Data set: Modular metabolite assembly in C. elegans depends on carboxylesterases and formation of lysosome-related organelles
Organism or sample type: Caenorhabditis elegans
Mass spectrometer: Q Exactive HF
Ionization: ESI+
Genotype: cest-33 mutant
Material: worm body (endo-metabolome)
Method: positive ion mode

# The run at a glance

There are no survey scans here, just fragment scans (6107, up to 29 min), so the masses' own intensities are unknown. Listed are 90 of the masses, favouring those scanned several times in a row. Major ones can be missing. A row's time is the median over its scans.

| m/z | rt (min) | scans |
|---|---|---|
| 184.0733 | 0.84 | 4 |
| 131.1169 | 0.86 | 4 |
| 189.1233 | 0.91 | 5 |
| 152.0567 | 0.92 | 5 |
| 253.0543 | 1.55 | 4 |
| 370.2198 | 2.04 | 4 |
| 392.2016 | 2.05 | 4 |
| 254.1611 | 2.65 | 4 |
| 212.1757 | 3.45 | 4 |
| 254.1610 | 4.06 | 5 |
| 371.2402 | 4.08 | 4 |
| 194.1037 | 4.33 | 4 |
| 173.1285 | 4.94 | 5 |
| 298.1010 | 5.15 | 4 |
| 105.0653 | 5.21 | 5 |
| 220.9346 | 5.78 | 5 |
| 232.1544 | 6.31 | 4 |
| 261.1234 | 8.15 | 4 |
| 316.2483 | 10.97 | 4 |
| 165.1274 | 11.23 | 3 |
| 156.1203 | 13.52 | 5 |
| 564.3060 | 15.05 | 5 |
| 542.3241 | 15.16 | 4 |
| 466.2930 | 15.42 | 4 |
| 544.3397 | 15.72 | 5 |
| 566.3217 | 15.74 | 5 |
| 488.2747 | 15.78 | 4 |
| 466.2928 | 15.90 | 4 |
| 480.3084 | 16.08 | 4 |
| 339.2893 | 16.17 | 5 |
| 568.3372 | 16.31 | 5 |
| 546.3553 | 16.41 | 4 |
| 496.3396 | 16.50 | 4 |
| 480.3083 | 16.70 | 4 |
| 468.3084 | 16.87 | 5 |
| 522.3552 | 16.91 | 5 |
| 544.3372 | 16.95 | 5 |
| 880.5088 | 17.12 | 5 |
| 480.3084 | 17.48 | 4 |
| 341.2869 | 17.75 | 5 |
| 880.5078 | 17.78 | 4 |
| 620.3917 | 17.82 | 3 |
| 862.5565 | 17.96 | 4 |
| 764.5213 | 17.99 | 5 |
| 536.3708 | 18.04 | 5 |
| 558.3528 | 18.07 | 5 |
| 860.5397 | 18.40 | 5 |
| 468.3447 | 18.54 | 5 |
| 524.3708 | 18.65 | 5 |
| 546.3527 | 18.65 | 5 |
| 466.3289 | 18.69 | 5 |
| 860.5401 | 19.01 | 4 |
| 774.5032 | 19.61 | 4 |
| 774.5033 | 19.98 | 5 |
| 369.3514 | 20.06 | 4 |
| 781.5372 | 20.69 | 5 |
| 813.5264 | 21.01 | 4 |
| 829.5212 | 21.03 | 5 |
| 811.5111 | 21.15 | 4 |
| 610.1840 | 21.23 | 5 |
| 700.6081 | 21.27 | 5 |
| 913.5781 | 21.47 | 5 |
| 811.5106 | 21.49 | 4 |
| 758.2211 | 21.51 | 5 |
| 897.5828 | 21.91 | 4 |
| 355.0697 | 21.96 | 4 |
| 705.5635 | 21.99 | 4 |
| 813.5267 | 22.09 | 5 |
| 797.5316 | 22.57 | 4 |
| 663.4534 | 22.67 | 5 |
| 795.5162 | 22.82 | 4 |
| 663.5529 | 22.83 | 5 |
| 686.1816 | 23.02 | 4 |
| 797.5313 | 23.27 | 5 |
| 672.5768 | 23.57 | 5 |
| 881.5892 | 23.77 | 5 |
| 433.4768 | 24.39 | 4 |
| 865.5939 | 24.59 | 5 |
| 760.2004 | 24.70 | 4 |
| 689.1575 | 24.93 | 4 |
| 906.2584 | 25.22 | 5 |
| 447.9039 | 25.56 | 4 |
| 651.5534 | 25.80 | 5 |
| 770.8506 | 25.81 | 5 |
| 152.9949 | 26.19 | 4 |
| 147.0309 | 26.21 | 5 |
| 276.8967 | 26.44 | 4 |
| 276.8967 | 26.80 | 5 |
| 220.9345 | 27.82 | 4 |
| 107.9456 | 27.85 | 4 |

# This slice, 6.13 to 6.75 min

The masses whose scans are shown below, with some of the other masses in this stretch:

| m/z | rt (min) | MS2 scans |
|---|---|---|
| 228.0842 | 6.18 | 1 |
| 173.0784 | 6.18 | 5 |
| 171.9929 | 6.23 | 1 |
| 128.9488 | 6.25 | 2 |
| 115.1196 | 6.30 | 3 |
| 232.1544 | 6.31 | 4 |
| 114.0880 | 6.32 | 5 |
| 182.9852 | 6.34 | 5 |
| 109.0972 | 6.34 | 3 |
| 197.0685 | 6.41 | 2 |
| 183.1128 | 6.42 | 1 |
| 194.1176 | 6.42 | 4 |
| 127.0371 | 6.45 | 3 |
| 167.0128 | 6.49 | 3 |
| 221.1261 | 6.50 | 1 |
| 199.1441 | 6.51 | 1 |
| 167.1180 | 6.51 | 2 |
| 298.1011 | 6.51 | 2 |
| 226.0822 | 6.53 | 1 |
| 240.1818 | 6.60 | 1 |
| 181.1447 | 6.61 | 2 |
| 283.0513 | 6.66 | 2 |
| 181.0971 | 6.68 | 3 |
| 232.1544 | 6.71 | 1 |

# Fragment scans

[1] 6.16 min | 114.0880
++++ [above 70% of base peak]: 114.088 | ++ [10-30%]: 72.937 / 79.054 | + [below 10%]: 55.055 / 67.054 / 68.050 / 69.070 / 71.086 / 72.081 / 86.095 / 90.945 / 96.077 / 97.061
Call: Losses from the precursor: NH3 to 97.061, H2O to 96.077.

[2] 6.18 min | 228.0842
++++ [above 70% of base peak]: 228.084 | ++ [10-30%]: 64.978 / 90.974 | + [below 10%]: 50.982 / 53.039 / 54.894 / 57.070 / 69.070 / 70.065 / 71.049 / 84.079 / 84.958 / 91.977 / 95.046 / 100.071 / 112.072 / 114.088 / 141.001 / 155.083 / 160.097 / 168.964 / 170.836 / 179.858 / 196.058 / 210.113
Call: Losses from the precursor: CH4O to 196.058. By mass alone: 70.065 C4H8N+, 69.070 C5H9+.

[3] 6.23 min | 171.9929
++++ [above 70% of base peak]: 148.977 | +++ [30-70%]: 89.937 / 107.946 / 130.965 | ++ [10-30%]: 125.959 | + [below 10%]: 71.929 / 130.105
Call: Likely inorganic or metal-containing ion.

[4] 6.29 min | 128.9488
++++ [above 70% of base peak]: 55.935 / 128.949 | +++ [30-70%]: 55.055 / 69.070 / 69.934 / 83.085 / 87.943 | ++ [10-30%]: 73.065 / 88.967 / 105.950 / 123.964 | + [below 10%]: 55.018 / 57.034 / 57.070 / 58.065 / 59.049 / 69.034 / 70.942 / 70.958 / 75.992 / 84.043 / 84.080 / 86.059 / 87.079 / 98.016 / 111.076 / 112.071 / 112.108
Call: Unassigned.

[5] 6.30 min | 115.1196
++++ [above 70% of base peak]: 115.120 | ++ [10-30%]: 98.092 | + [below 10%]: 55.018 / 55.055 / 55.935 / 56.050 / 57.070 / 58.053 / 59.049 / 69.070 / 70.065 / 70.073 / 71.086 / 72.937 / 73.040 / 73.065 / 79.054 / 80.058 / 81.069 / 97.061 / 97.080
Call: Losses from the precursor: NH3 to 98.092.

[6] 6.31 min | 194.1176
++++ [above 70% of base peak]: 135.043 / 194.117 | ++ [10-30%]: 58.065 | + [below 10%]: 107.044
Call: [M]+ of C11H16NO2; best candidate, uncertain: (4-carboxyphenyl)methyl-trimethylazanium, C[N+](C)(C)Cc1ccc(C(=O)O)cc1.
Fragment ions: 194.117 = precursor | 135.043 = C8H7O2+ (loss of C3H9N) | 58.065 = C3H8N+ (loss of C8H8O2)
Ranked candidates for C11H16NO2 [M]+: (4-carboxyphenyl)methyl-trimethylazanium, C[N+](C)(C)Cc1ccc(C(=O)O)cc1 58% | (3-carboxyphenyl)methyl-trimethylazanium, C[N+](C)(C)Cc1cccc(C(=O)O)c1 6% | none of these 36%

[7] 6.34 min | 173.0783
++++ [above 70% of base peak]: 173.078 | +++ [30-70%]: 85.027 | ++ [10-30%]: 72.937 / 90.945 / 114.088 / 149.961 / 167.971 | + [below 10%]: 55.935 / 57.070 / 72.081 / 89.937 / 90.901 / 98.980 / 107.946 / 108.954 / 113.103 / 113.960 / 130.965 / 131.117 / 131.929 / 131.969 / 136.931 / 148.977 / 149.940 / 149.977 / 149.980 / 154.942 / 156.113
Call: Ion formula probably C6H14NaO4+. The call may need more than this one scan.

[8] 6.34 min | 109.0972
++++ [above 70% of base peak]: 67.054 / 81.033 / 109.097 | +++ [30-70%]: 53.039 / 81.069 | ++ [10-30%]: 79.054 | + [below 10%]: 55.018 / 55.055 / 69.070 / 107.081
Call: By mass alone: 107.081 C3H11N2O2+.

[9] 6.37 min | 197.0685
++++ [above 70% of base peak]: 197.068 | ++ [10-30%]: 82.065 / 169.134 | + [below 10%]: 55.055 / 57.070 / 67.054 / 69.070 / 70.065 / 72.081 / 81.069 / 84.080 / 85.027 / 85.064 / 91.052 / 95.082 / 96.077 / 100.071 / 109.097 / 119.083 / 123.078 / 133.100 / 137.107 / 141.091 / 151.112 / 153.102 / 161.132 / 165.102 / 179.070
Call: Composition C10H10N2NaO+; not identified further. This ion alone may not settle the call.

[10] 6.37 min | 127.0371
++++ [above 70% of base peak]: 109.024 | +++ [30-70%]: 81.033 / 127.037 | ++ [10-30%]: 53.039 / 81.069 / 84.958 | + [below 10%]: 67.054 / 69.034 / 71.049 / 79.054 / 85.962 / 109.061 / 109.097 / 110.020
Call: By mass alone: 81.033 C5H5O+.

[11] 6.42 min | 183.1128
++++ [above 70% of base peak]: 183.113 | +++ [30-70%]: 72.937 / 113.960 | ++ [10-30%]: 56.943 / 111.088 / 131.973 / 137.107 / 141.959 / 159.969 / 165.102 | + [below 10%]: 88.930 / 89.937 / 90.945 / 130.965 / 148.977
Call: Likely inorganic or metal-containing ion.

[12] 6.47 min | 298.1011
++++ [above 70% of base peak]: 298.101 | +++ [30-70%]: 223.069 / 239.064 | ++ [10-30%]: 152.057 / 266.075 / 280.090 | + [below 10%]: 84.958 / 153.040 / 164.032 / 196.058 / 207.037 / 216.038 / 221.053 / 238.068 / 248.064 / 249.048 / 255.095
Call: Ion C10H17N3NaO6+, likely [M+Na]+ of C10H17N3O6; structure open.

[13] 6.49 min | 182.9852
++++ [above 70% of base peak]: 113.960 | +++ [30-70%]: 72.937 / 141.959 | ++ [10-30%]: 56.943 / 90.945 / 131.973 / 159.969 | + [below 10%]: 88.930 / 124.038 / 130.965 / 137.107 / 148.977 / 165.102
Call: Likely inorganic or metal-containing ion.

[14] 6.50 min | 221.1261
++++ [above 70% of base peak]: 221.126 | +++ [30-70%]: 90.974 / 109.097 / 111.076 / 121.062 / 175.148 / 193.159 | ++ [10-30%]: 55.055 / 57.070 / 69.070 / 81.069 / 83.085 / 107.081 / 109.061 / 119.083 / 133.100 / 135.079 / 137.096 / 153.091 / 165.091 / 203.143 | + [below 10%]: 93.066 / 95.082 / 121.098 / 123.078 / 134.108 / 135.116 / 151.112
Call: Composition C10H18N2NaO2+; not identified further. This ion alone may not settle the call.
Fragment ions: 221.126 = precursor | 165.091 = C10H13O2+ | 153.091 = C9H13O2+ (loss of CH5N2Na) | 151.112 = C10H15O+ (loss of H3N2NaO) | 137.096 = C9H13O+ (loss of CH5N2NaO) | 135.116 = C10H15+ (loss of H3N2NaO2) | 135.079 = C9H11O+ | 134.108 = C10H14+• | 133.100 = C10H13+ | 123.078 = C6H12NaO+ (loss of C4H6N2O) | 121.062 = C6H10NaO+ (loss of C4H8N2O) | 107.081 = C3H11N2O2+ (loss of C7H7Na) | 83.085 = C6H11+ (loss of C4H7N2NaO2) | 81.069 = C6H9+ (loss of C4H9N2NaO2) | 69.070 = C5H9+ (loss of C5H9N2NaO2) | 57.070 = C4H9+ (loss of C6H9N2NaO2) | 55.055 = C4H7+ (loss of C6H11N2NaO2)

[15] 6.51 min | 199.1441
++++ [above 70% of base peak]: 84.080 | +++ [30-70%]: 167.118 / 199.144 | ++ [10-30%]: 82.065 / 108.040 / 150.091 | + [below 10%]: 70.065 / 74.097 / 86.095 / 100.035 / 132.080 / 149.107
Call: Composition C10H19N2O2+; not identified further.
Fragment ions: 199.144 = precursor | 167.118 = C9H15N2O+ (loss of CH4O) | 150.091 = C9H12NO+ | 149.107 = C9H13N2+ | 132.080 = C9H10N+ | 86.095 = C5H12N+ (loss of C5H7NO2) | 84.080 = C5H10N+ (loss of C5H9NO2) | 82.065 = C5H8N+ (loss of C5H11NO2) | 74.097 = C4H12N+ (loss of C6H7NO2) | 70.065 = C4H8N+ (loss of C6H11NO2)

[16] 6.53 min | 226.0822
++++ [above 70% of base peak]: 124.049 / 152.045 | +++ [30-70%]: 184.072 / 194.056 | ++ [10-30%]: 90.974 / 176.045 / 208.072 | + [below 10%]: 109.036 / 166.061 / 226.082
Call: Losses from the precursor: H2O to 208.072, CH4O to 194.056, C2H2O to 184.072.

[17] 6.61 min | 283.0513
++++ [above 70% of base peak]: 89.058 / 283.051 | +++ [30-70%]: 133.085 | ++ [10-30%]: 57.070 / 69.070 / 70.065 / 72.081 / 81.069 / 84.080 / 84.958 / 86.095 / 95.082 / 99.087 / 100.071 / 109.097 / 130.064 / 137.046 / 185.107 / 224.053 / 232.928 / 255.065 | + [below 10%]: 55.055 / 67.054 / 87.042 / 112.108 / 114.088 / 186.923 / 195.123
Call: By mass alone: 137.046 C5H5N4O+, 130.064 C9H8N+, 81.069 C6H9+, 72.081 C4H10N+. Often a marker: 130.064 (indole methylene); isomers are possible.

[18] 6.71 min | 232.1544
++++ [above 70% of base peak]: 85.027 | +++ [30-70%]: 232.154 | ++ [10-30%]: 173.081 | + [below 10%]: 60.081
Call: Ion formula probably C11H22NO4+. This ion alone may not settle the call.
Fragment ions: 232.154 = precursor | 173.081 = C8H13O4+ (loss of C3H9N) | 85.027 = C4H5O2+ (loss of C7H17NO2) | 60.081 = C3H10N+ (loss of C8H12O4)

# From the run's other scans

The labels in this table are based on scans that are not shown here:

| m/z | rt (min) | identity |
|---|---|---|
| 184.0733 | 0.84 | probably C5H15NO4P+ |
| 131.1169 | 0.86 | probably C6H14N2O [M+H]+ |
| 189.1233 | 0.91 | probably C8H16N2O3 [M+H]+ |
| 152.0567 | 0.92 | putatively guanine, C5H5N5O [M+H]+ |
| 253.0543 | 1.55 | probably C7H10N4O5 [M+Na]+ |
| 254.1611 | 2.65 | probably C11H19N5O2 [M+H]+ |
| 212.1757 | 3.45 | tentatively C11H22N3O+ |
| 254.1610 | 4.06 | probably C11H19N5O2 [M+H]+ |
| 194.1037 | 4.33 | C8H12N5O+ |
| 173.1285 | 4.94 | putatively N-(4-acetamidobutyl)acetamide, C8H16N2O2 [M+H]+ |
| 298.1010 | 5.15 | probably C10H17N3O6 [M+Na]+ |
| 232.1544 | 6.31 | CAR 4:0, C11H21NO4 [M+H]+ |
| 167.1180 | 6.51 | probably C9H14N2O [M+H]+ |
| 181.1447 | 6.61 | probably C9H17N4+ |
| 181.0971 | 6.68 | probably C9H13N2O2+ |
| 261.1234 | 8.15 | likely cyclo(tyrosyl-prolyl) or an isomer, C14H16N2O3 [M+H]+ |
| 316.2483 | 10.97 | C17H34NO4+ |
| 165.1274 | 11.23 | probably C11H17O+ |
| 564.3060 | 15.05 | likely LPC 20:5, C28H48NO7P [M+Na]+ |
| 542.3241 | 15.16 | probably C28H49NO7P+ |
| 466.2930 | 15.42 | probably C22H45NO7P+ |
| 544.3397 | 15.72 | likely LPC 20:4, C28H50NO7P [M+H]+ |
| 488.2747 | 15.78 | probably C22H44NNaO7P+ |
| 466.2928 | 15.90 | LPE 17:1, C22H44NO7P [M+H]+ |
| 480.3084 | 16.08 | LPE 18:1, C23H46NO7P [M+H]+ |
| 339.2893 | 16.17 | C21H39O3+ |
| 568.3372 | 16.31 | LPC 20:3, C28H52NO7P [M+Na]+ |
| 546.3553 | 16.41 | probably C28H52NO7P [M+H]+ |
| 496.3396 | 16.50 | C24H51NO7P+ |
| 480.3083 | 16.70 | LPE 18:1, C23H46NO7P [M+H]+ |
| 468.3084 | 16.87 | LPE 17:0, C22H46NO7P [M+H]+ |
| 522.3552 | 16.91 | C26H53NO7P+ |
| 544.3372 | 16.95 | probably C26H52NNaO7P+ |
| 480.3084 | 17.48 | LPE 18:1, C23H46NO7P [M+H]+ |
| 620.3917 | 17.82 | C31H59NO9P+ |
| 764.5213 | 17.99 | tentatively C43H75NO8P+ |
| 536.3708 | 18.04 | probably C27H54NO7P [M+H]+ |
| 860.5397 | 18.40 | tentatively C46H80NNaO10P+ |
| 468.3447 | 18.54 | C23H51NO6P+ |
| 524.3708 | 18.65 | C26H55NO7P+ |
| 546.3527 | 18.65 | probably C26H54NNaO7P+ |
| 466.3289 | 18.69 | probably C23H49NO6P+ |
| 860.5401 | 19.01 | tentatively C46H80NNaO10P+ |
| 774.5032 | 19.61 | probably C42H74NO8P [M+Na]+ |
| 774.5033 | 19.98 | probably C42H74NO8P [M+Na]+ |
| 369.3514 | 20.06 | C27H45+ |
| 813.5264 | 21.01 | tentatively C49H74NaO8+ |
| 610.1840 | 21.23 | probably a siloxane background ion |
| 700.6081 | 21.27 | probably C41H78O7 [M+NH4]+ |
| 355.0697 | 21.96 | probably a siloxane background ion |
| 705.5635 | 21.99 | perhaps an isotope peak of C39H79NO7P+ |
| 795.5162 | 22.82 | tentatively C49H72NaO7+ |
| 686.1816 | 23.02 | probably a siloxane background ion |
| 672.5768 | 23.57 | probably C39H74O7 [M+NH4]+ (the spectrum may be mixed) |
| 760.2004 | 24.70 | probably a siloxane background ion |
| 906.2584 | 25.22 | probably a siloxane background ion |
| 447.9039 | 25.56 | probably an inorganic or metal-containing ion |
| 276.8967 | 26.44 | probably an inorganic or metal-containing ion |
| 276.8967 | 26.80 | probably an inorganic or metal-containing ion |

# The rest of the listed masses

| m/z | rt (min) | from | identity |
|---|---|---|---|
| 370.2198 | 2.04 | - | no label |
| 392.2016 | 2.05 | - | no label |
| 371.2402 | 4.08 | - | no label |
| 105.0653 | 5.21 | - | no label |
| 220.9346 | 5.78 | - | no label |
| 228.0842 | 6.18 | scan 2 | no label |
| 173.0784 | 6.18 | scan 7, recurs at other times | tentatively C6H14NaO4+ (perhaps background, or a peak's tail) |
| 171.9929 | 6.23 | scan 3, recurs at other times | probably an inorganic or metal-containing ion (perhaps background, or a peak's tail) |
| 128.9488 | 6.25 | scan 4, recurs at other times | no label (perhaps background, or a peak's tail) |
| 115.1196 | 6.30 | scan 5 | no label |
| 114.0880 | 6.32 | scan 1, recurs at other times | no label (perhaps background, or a peak's tail) |
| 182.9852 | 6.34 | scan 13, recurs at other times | probably an inorganic or metal-containing ion (perhaps background, or a peak's tail) |
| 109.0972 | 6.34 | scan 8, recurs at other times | no label (perhaps background, or a peak's tail) |
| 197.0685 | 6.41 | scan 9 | probably C10H10N2NaO+ |
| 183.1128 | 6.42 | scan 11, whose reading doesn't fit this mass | no label |
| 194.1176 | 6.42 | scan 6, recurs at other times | tentatively (4-carboxyphenyl)methyl-trimethylazanium, C11H16NO2 [M]+, usually a lab contaminant (perhaps background, or a peak's tail) |
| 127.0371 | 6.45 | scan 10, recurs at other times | no label (perhaps background, or a peak's tail) |
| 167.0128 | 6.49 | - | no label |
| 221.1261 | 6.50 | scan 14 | probably C10H18N2NaO2+ |
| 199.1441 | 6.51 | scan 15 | C10H19N2O2+ |
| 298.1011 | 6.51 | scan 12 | probably C10H17N3O6 [M+Na]+ |
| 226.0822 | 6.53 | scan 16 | no label |
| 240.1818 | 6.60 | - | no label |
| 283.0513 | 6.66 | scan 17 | no label |
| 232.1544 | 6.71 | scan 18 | tentatively C11H22NO4+ |
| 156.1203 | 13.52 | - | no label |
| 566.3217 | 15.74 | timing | probably [M+Na]+ of the molecule that gives 544.3397 (likely LPC 20:4) |
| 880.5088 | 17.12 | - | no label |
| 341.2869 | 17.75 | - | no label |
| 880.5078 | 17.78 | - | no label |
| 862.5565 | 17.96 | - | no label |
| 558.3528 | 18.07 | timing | probably [M+Na]+ of the molecule that gives 536.3708 (C27H54NO7P) |
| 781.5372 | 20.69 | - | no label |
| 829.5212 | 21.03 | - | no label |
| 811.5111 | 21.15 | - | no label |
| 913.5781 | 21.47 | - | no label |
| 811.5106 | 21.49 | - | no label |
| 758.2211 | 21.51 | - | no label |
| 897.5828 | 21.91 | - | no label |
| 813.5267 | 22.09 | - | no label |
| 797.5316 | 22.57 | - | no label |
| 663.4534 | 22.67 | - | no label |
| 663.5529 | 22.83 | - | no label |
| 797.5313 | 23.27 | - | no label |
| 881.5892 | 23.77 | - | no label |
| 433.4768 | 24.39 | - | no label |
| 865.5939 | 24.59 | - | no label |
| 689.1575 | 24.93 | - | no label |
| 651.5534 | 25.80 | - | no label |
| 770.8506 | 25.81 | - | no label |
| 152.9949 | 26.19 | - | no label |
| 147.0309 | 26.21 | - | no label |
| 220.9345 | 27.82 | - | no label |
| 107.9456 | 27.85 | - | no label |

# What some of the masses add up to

- At 15.72 min, 2 masses probably come from one molecule, likely LPC 20:4 (C28H50NO7P): 544.3397 [M+H]+ and 566.3217 [M+Na]+.
- At 18.04 min, 2 masses probably come from one molecule, C27H54NO7P: 536.3708 [M+H]+ and 558.3528 [M+Na]+.